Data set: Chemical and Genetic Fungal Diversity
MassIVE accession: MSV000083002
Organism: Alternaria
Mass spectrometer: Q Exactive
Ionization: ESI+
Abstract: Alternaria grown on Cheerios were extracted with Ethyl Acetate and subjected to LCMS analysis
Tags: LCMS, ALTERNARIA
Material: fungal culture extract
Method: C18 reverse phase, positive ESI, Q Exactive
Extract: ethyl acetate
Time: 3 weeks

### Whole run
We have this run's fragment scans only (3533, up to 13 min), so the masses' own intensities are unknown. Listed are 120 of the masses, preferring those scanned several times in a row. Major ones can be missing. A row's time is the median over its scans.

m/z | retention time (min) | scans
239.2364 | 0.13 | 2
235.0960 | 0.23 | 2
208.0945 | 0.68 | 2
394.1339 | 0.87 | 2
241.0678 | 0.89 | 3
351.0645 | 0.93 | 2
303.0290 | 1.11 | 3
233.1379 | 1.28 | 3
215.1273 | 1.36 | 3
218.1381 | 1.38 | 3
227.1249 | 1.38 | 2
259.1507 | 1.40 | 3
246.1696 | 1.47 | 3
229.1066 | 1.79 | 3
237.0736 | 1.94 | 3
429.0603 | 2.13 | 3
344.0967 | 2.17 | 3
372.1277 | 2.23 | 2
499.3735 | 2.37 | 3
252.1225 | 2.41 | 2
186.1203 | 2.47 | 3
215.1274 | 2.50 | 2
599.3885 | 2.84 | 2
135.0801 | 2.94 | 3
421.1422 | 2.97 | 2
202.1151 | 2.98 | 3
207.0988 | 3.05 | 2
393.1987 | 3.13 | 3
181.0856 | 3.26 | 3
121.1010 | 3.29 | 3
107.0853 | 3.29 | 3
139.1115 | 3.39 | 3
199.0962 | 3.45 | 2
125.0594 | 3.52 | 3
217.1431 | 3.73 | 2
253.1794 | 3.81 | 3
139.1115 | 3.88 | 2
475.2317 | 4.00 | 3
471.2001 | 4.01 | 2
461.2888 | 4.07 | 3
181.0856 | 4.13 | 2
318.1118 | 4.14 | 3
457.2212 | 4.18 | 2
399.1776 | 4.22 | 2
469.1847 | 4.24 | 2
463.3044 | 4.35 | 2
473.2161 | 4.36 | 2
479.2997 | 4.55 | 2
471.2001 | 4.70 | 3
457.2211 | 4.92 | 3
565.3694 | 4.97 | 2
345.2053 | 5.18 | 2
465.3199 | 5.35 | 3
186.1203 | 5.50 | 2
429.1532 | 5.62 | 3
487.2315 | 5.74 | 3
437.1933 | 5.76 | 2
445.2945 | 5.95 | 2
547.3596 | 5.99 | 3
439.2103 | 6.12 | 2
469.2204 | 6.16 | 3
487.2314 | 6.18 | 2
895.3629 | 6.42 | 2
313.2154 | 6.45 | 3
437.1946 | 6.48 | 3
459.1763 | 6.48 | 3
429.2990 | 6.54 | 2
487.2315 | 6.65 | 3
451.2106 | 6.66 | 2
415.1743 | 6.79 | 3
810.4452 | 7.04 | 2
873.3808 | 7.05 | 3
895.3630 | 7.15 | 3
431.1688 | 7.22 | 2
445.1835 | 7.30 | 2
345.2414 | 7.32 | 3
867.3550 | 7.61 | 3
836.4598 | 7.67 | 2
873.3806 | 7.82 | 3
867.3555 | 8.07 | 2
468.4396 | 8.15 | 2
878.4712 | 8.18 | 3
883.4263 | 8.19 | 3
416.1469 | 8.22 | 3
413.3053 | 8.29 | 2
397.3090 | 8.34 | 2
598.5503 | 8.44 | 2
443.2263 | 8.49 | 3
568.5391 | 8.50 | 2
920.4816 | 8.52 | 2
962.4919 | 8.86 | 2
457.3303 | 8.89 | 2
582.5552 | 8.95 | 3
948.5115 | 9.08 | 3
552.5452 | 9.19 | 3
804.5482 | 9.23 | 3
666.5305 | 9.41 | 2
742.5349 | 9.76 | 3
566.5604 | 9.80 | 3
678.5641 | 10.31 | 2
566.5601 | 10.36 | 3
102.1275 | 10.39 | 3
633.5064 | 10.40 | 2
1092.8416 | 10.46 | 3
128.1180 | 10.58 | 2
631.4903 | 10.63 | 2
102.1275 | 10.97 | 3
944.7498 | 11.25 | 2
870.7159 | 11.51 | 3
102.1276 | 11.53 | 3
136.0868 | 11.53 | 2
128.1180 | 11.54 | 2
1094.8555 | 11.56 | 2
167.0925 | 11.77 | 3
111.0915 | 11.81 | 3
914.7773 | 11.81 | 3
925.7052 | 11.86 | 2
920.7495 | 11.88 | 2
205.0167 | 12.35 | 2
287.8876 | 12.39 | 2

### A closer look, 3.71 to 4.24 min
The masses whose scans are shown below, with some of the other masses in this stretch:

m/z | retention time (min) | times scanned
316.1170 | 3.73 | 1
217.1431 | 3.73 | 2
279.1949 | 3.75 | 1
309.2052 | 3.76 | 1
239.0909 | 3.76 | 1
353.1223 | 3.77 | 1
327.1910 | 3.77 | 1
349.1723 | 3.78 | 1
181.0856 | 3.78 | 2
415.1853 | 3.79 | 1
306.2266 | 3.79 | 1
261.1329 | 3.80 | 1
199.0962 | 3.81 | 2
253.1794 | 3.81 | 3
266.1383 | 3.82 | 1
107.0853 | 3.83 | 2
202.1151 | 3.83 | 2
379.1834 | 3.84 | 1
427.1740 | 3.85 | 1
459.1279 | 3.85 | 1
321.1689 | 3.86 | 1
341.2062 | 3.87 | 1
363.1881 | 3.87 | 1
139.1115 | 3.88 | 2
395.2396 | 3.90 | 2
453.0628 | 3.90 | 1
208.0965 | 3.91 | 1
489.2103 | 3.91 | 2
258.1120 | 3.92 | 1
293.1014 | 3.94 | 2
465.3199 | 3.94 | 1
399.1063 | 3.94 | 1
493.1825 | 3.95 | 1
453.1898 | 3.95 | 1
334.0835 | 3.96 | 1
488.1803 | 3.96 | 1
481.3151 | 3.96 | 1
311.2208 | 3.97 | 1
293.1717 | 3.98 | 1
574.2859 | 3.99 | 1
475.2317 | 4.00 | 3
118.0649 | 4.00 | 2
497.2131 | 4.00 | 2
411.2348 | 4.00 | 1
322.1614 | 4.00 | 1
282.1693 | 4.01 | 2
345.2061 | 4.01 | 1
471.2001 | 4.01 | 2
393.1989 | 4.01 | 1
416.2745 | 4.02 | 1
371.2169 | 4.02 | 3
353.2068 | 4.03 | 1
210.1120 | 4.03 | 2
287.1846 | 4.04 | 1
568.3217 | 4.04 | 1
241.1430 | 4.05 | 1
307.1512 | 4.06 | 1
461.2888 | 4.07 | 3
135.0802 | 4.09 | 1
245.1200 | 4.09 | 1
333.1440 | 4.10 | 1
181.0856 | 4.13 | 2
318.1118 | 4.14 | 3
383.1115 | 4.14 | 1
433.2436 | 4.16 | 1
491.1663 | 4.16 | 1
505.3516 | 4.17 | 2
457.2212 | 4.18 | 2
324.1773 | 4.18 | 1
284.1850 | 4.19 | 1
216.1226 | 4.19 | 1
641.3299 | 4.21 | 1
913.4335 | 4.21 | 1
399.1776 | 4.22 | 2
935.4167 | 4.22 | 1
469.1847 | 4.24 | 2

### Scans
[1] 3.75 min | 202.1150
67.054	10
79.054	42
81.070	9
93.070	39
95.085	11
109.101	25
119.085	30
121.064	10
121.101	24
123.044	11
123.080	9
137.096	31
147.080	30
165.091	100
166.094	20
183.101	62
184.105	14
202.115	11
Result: Likely formula C10H16O4 ([M+H]+, ion C10H17O4+). The selected precursor is its M+1 isotope peak. Confidence 0.86.

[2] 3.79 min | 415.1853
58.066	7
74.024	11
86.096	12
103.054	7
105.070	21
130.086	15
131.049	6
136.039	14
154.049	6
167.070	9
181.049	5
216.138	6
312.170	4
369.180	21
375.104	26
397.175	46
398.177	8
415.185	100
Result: Likely formula C22H26N2O6 ([M+H]+, ion C22H27N2O6+). Confidence 0.98.
Fragment ions: 415.185 precursor; 397.175 C22H25N2O5+; 369.180 C21H25N2O4+; 216.138 C14H18NO+; 181.049 C9H9O4+; 167.070 C9H11O3+; 154.049 C7H8NO3+; 136.039 C7H6NO2+; 131.049 C9H7O+; 130.086 C6H12NO2+; 105.070 C8H9+; 103.054 C8H7+; 86.096 C5H12N+; 74.024 C2H4NO2+; 58.066 C3H8N+

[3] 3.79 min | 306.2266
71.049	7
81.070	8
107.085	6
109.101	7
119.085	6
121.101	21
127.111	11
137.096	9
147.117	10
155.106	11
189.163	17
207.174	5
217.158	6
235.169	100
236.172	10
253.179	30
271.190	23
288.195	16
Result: Likely formula C15H28O5 ([M+NH4]+, ion C15H32NO5+). Confidence 0.98.
Fragment ions: 271.190 C15H27O4+; 253.179 C15H25O3+; 235.169 C15H23O2+; 217.158 C15H21O+; 207.174 C14H23O+; 189.163 C14H21+; 155.106 C9H15O2+; 147.117 C11H15+; 137.096 C9H13O+; 127.111 C8H15O+; 119.085 C9H11+; 109.101 C8H13+; 107.085 C8H11+; 81.070 C6H9+; 71.049 C4H7O+

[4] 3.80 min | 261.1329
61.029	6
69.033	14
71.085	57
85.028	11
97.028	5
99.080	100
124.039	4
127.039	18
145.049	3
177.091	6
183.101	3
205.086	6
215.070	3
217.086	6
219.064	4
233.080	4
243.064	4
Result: Ion formula C12H21O6+; adduct and structure open. Confidence 1.00.
Fragment ions: 177.091 C11H13O2+; 127.039 C6H7O3+; 99.080 C6H11O+; 97.028 C5H5O2+; 85.028 C4H5O2+; 71.085 C5H11+; 69.033 C4H5O+; 61.029 C2H5O2+

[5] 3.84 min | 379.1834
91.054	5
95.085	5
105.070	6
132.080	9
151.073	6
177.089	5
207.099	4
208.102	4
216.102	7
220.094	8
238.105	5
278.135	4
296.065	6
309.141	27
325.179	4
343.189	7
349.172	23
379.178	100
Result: Precursor loses CH2O to 349.172. Low-mass fragments fit 132.080 C9H10N+, 105.070 C8H9+, 95.085 C7H11+, 91.054 C7H7+. Often a marker: 91.054 (benzyl or tropylium); isomers are possible. No confident formula. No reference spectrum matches.

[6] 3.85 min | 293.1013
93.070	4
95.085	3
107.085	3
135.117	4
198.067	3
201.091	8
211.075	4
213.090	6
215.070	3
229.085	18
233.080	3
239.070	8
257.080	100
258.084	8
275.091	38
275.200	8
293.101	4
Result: C15H16O6, [M+H]+: Altenuene or an isomer (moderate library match). O1C(=O)c2c(O)cc(OC)cc2C2=CC(O)C(O)CC12C.
Fragment ions: 293.101 precursor; 275.091 C15H15O5+; 257.080 C15H13O4+; 239.070 C15H11O3+; 229.085 C14H13O3+; 215.070 C13H11O3+; 213.090 C14H13O2+; 211.075 C14H11O2+; 201.091 C13H13O2+

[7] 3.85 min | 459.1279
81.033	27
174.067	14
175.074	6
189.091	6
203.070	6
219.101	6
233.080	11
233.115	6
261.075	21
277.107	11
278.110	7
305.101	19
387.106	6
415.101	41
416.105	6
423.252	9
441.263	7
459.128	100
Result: Ion formula probably C23H23O10+. Confidence 0.78.
Fragment ions: 459.128 precursor; 415.101 C21H19O9+; 387.106 C20H19O8+; 305.101 C16H17O6+; 277.107 C15H17O5+; 261.075 C14H13O5+; 233.080 C13H13O4+; 219.101 C13H15O3+; 203.070 C12H11O3+; 189.091 C12H13O2+; 175.074 C11H11O2+; 174.067 C11H10O2+•; 81.033 C5H5O+

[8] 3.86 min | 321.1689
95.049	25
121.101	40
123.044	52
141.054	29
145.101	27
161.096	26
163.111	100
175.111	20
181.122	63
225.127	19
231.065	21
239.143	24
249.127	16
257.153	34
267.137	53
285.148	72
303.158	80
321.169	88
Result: Likely formula C18H24O5 ([M+H]+, ion C18H25O5+). Confidence 0.97.
Ranked candidates for C18H24O5 [M+H]+: CC12CCC3C(CCC4(O)C(O)C(=O)C=CC34O)C1CCC2=O, p=0.04; Tricycloalternarene L, CC(CCC(=O)O)C1=CCC2(C)OC3=C(CC12)C(=O)CCC3O, p=0.03; Tricycloalternarene a, CC(CCC(=O)O)C1=CCC2(C)OC3=C(CC12)C(=O)C(O)CC3, p=0.03; other, p=0.90
Fragment ions: 321.169 precursor; 303.158 C18H23O4+; 285.148 C18H21O3+; 267.137 C18H19O2+; 257.153 C17H21O2+; 249.127 C18H17O+; 239.143 C17H19O+; 225.127 C16H17O+; 181.122 C11H17O2+; 175.111 C12H15O+; 163.111 C11H15O+; 161.096 C11H13O+; 145.101 C11H13+; 141.054 C7H9O3+; 123.044 C7H7O2+; 95.049 C6H7O+

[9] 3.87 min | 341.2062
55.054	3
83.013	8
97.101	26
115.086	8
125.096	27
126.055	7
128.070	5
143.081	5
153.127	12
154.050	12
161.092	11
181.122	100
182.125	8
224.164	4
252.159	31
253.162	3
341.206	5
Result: Ion formula probably C17H29N2O5+. Confidence 0.56.
Fragment ions: 341.206 precursor; 252.159 C14H22NO3+; 224.164 C13H22NO2+; 181.122 C11H17O2+; 161.092 C6H13N2O3+; 154.050 C7H8NO3+; 153.127 C10H17O+; 143.081 C6H11N2O2+; 128.070 C6H10NO2+; 126.055 C6H8NO2+; 125.096 C8H13O+; 115.086 C5H11N2O+; 97.101 C7H13+; 83.013 C4H3O2+

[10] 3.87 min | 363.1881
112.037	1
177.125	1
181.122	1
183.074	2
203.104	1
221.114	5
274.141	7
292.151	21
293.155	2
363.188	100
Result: Ion formula probably C17H28N2NaO5+. Confidence 0.68.
Fragment ions: 363.188 precursor; 292.151 C14H23NNaO4+; 274.141 C14H21NNaO3+; 221.114 C11H18NaO3+; 183.074 C6H12N2NaO3+; 177.125 C10H18NaO+; 112.037 C3H7NNaO2+

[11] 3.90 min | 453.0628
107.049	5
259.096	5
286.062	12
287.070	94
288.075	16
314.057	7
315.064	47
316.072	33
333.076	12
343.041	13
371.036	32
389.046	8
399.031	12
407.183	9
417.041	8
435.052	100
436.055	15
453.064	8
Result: Likely formula C23H16O8S ([M+H]+, ion C23H17O8S+). Confidence 0.77.
Fragment ions: 453.064 precursor; 435.052 C23H15O7S+; 417.041 C23H13O6S+; 389.046 C22H13O5S+; 343.041 C21H11O3S+; 333.076 C20H13O5+; 316.072 C20H12O4+•; 315.064 C20H11O4+; 287.070 C19H11O3+; 286.062 C19H10O3+•; 107.049 C7H7O+

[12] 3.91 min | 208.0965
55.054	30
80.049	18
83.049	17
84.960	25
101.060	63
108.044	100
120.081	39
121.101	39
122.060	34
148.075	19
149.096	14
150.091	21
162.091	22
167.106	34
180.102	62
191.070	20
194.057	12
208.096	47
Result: Ion formula C11H14NO3+; adduct and structure open. Confidence 0.99.
Ranked candidates: 5-[2-formyl-5-(hydroxymethyl)pyrrol-1-yl]pentanoic acid, O=Cc1ccc(CO)n1CCCCC(=O)O as [M+H-H2O]+ (in silico), p=0.06; CC(C)C1C(=O)OCc2ccc(C=O)n21 as [M+H]+, p=0.06; CC(CC(=O)O)Cn1c(C=O)ccc1CO as [M+H-H2O]+ (in silico), p=0.03; other, p=0.85
Fragment ions: 208.096 precursor; 191.070 C11H11O3+; 180.102 C10H14NO2+; 162.091 C10H12NO+; 150.091 C9H12NO+; 149.096 C10H13O+; 148.075 C9H10NO+; 122.060 C7H8NO+; 120.081 C8H10N+; 108.044 C6H6NO+; 101.060 C5H9O2+; 83.049 C5H7O+; 80.049 C5H6N+; 55.054 C4H7+

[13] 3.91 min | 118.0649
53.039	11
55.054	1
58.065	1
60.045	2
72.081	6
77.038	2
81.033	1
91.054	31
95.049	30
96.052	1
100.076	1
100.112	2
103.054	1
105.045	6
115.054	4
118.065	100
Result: Ion formula C8H8N+; adduct and structure open.

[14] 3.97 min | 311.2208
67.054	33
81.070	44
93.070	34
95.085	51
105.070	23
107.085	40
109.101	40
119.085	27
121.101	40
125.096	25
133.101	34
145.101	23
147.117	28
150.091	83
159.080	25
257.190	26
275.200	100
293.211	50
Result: Ion formula C18H31O4+; adduct and structure open. Confidence 1.00. Class: Fatty Acyls.
Fragment ions: 293.211 C18H29O3+; 275.200 C18H27O2+; 257.190 C18H25O+; 159.080 C11H11O+; 147.117 C11H15+; 145.101 C11H13+; 133.101 C10H13+; 125.096 C8H13O+; 119.085 C9H11+; 109.101 C8H13+; 107.085 C8H11+; 105.070 C8H9+; 95.085 C7H11+; 93.070 C7H9+; 81.070 C6H9+; 67.054 C5H7+

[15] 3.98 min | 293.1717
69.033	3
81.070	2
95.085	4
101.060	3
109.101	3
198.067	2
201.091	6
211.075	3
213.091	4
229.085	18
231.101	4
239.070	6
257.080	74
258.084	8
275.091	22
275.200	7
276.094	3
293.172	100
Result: Ion formula probably C15H26NaO4+. Some main peaks are unassigned, so the spectrum may be mixed.

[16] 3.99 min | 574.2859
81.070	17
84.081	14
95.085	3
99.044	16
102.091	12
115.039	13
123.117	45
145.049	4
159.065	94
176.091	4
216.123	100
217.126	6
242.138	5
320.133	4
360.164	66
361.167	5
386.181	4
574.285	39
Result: Ion formula probably C27H44NO12+. Confidence 0.78.
Fragment ions: 574.285 precursor; 360.164 C16H26NO8+; 242.138 C12H20NO4+; 216.123 C10H18NO4+; 176.091 C7H14NO4+; 159.065 C7H11O4+; 145.049 C6H9O4+; 123.117 C9H15+; 115.039 C5H7O3+; 102.091 C5H12NO+; 99.044 C5H7O2+; 84.081 C5H10N+; 81.070 C6H9+

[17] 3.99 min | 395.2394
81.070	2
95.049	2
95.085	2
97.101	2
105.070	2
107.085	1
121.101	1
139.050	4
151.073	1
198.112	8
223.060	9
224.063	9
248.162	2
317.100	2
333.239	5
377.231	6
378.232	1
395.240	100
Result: Ion formula C20H36NaO6+; adduct and structure open. A better scan would help confirm this.

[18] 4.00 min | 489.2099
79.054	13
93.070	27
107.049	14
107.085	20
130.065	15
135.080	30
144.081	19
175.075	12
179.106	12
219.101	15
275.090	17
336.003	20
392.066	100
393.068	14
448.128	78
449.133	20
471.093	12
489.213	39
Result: Ion formula probably C26H33O9+. A better scan would help confirm this. Some main peaks are unassigned, so the spectrum may be mixed.

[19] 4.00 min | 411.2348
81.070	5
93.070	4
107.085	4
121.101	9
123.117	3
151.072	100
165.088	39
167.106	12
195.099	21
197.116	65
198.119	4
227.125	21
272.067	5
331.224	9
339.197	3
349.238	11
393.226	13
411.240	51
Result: Tentative formulas, best first: C20H36NaO7+ 0.54. If right, neutral C20H36O7, [M+Na]+. If C20H36NaO7+: peaks explained: 331.224 C19H32NaO3+, 227.125 C10H20NaO4+, 197.116 C11H17O3+, 195.099 C9H16NaO3+, 167.106 C10H15O2+, 165.088 C8H14NaO2+, 151.072 C7H12NaO2+, 107.085 C8H11+, 81.070 C6H9+. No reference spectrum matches.

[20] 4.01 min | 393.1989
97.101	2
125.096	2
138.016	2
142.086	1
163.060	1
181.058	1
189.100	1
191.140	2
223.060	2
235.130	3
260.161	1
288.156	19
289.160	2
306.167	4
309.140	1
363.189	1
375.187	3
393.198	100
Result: Ion formula probably C18H30N2NaO6+. Confidence 0.62.
Fragment ions: 393.198 precursor; 363.189 C17H28N2NaO5+; 306.167 C15H25NNaO4+; 288.156 C15H23NNaO3+; 235.130 C12H20NaO3+; 223.060 C11H11O5+; 191.140 C11H20NaO+; 189.100 C9H14N2NaO+; 181.058 C6H10N2NaO3+; 163.060 C6H11O5+; 138.016 C4H5NNaO3+; 125.096 C8H13O+; 97.101 C7H13+

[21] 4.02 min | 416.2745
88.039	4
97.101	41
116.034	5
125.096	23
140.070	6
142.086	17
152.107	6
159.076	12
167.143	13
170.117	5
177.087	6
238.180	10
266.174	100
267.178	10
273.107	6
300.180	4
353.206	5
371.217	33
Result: Precursor loses C2H7N to 371.217. Tentative formulas, best first: C20H38N3O6+ 0.52. If right, neutral C20H37N3O6, [M+H]+. If C20H38N3O6+: assigned ions: 371.217 C18H31N2O6+, 353.206 C18H29N2O5+, 300.180 C15H26NO5+, 273.107 C11H17N2O6+, 266.174 C15H24NO3+, 238.180 C14H24NO2+, 177.087 C6H13N2O4+, 170.117 C9H16NO2+, 167.143 C11H19O+, 159.076 C6H11N2O3+, 152.107 C9H14NO+, 142.086 C7H12NO2+, 140.070 C7H10NO2+, 125.096 C8H13O+, 116.034 C4H6NO3+, 97.101 C7H13+, 88.039 C3H6NO2+. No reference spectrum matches.

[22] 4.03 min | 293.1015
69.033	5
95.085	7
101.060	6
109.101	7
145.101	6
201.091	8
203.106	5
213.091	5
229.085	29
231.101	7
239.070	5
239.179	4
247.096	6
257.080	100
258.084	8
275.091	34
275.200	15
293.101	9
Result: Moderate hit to Altenuene, COc1cc(O)c2c(c1)C1=CC(O)C(O)CC1(C)OC2=O; C15H16O6 as [M+H]+. The formula is firmer than the structure. (Organoheterocyclic compounds / Benzopyrans).
Fragment ions: 293.101 precursor; 275.091 C15H15O5+; 257.080 C15H13O4+; 247.096 C14H15O4+; 239.070 C15H11O3+; 231.101 C14H15O3+; 229.085 C14H13O3+; 213.091 C14H13O2+; 203.106 C13H15O2+; 201.091 C13H13O2+

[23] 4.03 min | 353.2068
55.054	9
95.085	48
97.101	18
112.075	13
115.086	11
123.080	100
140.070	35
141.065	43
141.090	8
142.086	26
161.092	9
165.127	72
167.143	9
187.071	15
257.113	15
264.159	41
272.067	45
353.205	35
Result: Ion formula C18H29N2O5+; adduct and structure open. Confidence 0.93.
Fragment ions: 353.205 precursor; 264.159 C15H22NO3+; 257.113 C11H17N2O5+; 187.071 C7H11N2O4+; 167.143 C11H19O+; 165.127 C11H17O+; 161.092 C6H13N2O3+; 142.086 C7H12NO2+; 141.090 C8H13O2+; 141.065 C6H9N2O2+; 140.070 C7H10NO2+; 123.080 C8H11O+; 115.086 C5H11N2O+; 112.075 C6H10NO+; 97.101 C7H13+; 95.085 C7H11+; 55.054 C4H7+

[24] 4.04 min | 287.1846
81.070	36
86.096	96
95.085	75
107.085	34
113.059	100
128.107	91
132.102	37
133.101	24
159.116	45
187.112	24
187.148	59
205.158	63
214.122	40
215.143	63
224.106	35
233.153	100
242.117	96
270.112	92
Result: Precursor loses 3 H2O to 233.153. Low-mass fragments fit 128.107 C7H14NO+, 113.059 C6H9O2+, 107.085 C8H11+, 95.085 C7H11+, 86.096 C5H12N+, 81.070 C6H9+. Often a marker: 86.096 (leucine or isoleucine immonium); isomers are possible. No confident formula. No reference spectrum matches.

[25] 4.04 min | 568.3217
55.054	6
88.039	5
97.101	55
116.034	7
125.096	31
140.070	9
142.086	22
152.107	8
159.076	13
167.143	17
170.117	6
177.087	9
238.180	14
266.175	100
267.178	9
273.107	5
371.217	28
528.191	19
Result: Tentative formulas, best first: C28H46N3O9+ 0.66. If C28H46N3O9+: assigned product ions: 371.217 C18H31N2O6+, 273.107 C11H17N2O6+, 266.175 C15H24NO3+, 238.180 C14H24NO2+, 177.087 C6H13N2O4+, 170.117 C9H16NO2+, 167.143 C11H19O+, 159.076 C6H11N2O3+, 152.107 C9H14NO+, 142.086 C7H12NO2+, 140.070 C7H10NO2+, 125.096 C8H13O+, 116.034 C4H6NO3+, 97.101 C7H13+, 88.039 C3H6NO2+, 55.054 C4H7+. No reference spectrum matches.

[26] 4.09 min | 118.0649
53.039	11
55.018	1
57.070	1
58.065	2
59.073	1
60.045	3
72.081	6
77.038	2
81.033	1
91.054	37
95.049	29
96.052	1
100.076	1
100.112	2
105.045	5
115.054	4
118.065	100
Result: Ion formula C8H8N+; adduct and structure open. Confidence 1.00.
Fragment ions: 118.065 precursor; 91.054 C7H7+; 77.038 C6H5+; 53.039 C4H5+

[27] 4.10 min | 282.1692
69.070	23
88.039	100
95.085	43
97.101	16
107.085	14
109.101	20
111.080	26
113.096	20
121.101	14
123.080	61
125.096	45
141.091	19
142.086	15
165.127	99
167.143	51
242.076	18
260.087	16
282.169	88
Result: Ion formula C15H24NO4+; adduct and structure open. Confidence 0.99. Class: Carboxylic acids and derivatives.
Fragment ions: 282.169 precursor; 167.143 C11H19O+; 165.127 C11H17O+; 142.086 C7H12NO2+; 141.091 C8H13O2+; 125.096 C8H13O+; 123.080 C8H11O+; 113.096 C7H13O+; 111.080 C7H11O+; 109.101 C8H13+; 107.085 C8H11+; 97.101 C7H13+; 95.085 C7H11+; 88.039 C3H6NO2+; 69.070 C5H9+

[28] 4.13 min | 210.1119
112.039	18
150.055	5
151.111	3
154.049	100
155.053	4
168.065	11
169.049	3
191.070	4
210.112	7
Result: Likely formula C11H15NO3 ([M+H]+, ion C11H16NO3+). Confidence 0.85.
Fragment ions: 210.112 precursor; 168.065 C8H10NO3+; 154.049 C7H8NO3+; 150.055 C8H8NO2+; 112.039 C5H6NO2+

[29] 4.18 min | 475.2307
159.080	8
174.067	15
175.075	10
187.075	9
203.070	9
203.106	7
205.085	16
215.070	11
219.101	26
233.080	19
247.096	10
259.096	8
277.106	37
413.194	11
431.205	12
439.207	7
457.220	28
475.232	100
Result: Ion formula C26H35O8+; adduct and structure open. Confidence 0.98.
Fragment ions: 475.232 precursor; 457.220 C26H33O7+; 431.205 C24H31O7+; 413.194 C24H29O6+; 277.106 C15H17O5+; 259.096 C15H15O4+; 247.096 C14H15O4+; 233.080 C13H13O4+; 219.101 C13H15O3+; 215.070 C13H11O3+; 205.085 C12H13O3+; 203.106 C13H15O2+; 203.070 C12H11O3+; 187.075 C12H11O2+; 175.075 C11H11O2+; 174.067 C11H10O2+•; 159.080 C11H11O+

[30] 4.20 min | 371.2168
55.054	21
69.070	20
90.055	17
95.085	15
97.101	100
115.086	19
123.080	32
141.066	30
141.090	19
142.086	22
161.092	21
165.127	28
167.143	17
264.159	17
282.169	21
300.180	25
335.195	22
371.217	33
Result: Ion formula probably C18H31N2O6+. Another ion of the same compound would help confirm this. Confidence 0.74.
Fragment ions: 371.217 precursor; 335.195 C18H27N2O4+; 300.180 C15H26NO5+; 282.169 C15H24NO4+; 264.159 C15H22NO3+; 167.143 C11H19O+; 165.127 C11H17O+; 161.092 C6H13N2O3+; 142.086 C7H12NO2+; 141.090 C8H13O2+; 141.066 C6H9N2O2+; 123.080 C8H11O+; 115.086 C5H11N2O+; 97.101 C7H13+; 95.085 C7H11+; 90.055 C3H8NO2+; 69.070 C5H9+; 55.054 C4H7+

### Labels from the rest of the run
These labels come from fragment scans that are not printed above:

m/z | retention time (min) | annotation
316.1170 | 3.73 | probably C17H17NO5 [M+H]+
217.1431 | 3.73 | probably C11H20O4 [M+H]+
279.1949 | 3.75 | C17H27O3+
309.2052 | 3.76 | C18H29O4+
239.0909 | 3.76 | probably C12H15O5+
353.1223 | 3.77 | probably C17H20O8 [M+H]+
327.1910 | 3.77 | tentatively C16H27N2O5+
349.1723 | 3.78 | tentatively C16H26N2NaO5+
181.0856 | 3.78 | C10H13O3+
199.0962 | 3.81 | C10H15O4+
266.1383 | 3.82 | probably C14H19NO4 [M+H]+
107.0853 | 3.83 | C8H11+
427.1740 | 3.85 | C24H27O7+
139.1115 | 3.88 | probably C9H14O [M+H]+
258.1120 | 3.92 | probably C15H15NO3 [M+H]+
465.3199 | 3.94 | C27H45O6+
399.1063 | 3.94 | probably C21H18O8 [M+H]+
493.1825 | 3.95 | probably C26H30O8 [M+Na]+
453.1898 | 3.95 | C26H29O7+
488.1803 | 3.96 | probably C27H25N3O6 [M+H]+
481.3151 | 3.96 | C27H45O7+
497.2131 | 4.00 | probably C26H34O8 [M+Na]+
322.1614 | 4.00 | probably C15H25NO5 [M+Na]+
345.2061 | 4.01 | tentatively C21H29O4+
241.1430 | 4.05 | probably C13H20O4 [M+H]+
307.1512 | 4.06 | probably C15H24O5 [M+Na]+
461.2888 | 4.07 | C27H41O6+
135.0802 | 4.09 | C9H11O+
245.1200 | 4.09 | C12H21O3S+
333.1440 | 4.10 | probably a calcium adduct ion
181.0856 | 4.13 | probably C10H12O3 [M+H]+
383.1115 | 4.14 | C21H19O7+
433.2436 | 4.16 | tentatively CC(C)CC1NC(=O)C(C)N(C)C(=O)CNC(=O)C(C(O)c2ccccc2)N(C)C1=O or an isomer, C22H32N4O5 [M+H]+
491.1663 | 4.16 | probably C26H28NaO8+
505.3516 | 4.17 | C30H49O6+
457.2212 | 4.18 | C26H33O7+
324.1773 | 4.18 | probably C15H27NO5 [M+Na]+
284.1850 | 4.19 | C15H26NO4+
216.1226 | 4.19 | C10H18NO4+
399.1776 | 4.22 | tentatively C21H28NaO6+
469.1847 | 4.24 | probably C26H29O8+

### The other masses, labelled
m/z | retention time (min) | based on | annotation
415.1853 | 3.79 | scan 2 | probably C22H26N2O6 [M+H]+
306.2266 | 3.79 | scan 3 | probably C15H28O5 [M+NH4]+
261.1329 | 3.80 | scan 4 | C12H21O6+
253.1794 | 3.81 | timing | probably [M+H-2H2O]+ of the molecule that gives 306.2266 (C15H28O5)
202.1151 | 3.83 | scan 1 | perhaps an isotope peak of C10H17O4+
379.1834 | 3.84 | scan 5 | not assigned
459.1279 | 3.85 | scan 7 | tentatively C23H23O10+
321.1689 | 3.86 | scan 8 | probably C18H24O5 [M+H]+
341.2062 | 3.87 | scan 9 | tentatively C17H29N2O5+
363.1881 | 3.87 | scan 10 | tentatively C17H28N2NaO5+
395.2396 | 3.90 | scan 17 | probably C20H36NaO6+
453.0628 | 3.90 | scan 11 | probably C23H16O8S [M+H]+
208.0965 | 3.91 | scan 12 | C11H14NO3+
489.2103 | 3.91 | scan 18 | tentatively C26H33O9+ (the spectrum may be mixed)
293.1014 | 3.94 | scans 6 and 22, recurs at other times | tentatively Altenuene or an isomer, C15H16O6 [M+H]+ (perhaps background, or a peak's tail)
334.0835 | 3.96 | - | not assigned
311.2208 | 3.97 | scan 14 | C18H31O4+
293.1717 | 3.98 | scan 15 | tentatively C15H26NaO4+ (the spectrum may be mixed)
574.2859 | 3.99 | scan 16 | tentatively C27H44NO12+
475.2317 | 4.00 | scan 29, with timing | probably [M+H]+ of the molecule that gives 497.2131 (C26H34O8)
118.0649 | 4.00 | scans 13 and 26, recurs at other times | probably C8H8N+ (perhaps background, or a peak's tail)
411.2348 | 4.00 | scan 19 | not assigned
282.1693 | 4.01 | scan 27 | C15H24NO4+
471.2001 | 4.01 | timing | probably [M+H]+ of the molecule that gives 493.1825 (C26H30O8)
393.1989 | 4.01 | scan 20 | tentatively C18H30N2NaO6+
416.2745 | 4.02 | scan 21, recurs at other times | not assigned (perhaps background, or a peak's tail)
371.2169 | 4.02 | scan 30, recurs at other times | tentatively C18H31N2O6+ (perhaps background, or a peak's tail)
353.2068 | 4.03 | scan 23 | C18H29N2O5+
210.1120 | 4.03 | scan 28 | probably C11H15NO3 [M+H]+
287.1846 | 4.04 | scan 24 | not assigned
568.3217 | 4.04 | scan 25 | not assigned
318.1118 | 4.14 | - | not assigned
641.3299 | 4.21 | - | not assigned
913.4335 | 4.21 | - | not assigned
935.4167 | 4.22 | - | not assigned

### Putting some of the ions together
- At 3.79 min, 2 masses probably come from one molecule, C15H28O5: 306.2266 [M+NH4]+ and 253.1794 [M+H-2H2O]+.
- At 3.95 min, 2 masses probably come from one molecule, C26H30O8: 493.1825 [M+Na]+ and 471.2001 [M+H]+.
- At 4.00 min, 2 masses probably come from one molecule, C26H34O8: 497.2131 [M+Na]+ and 475.2317 [M+H]+.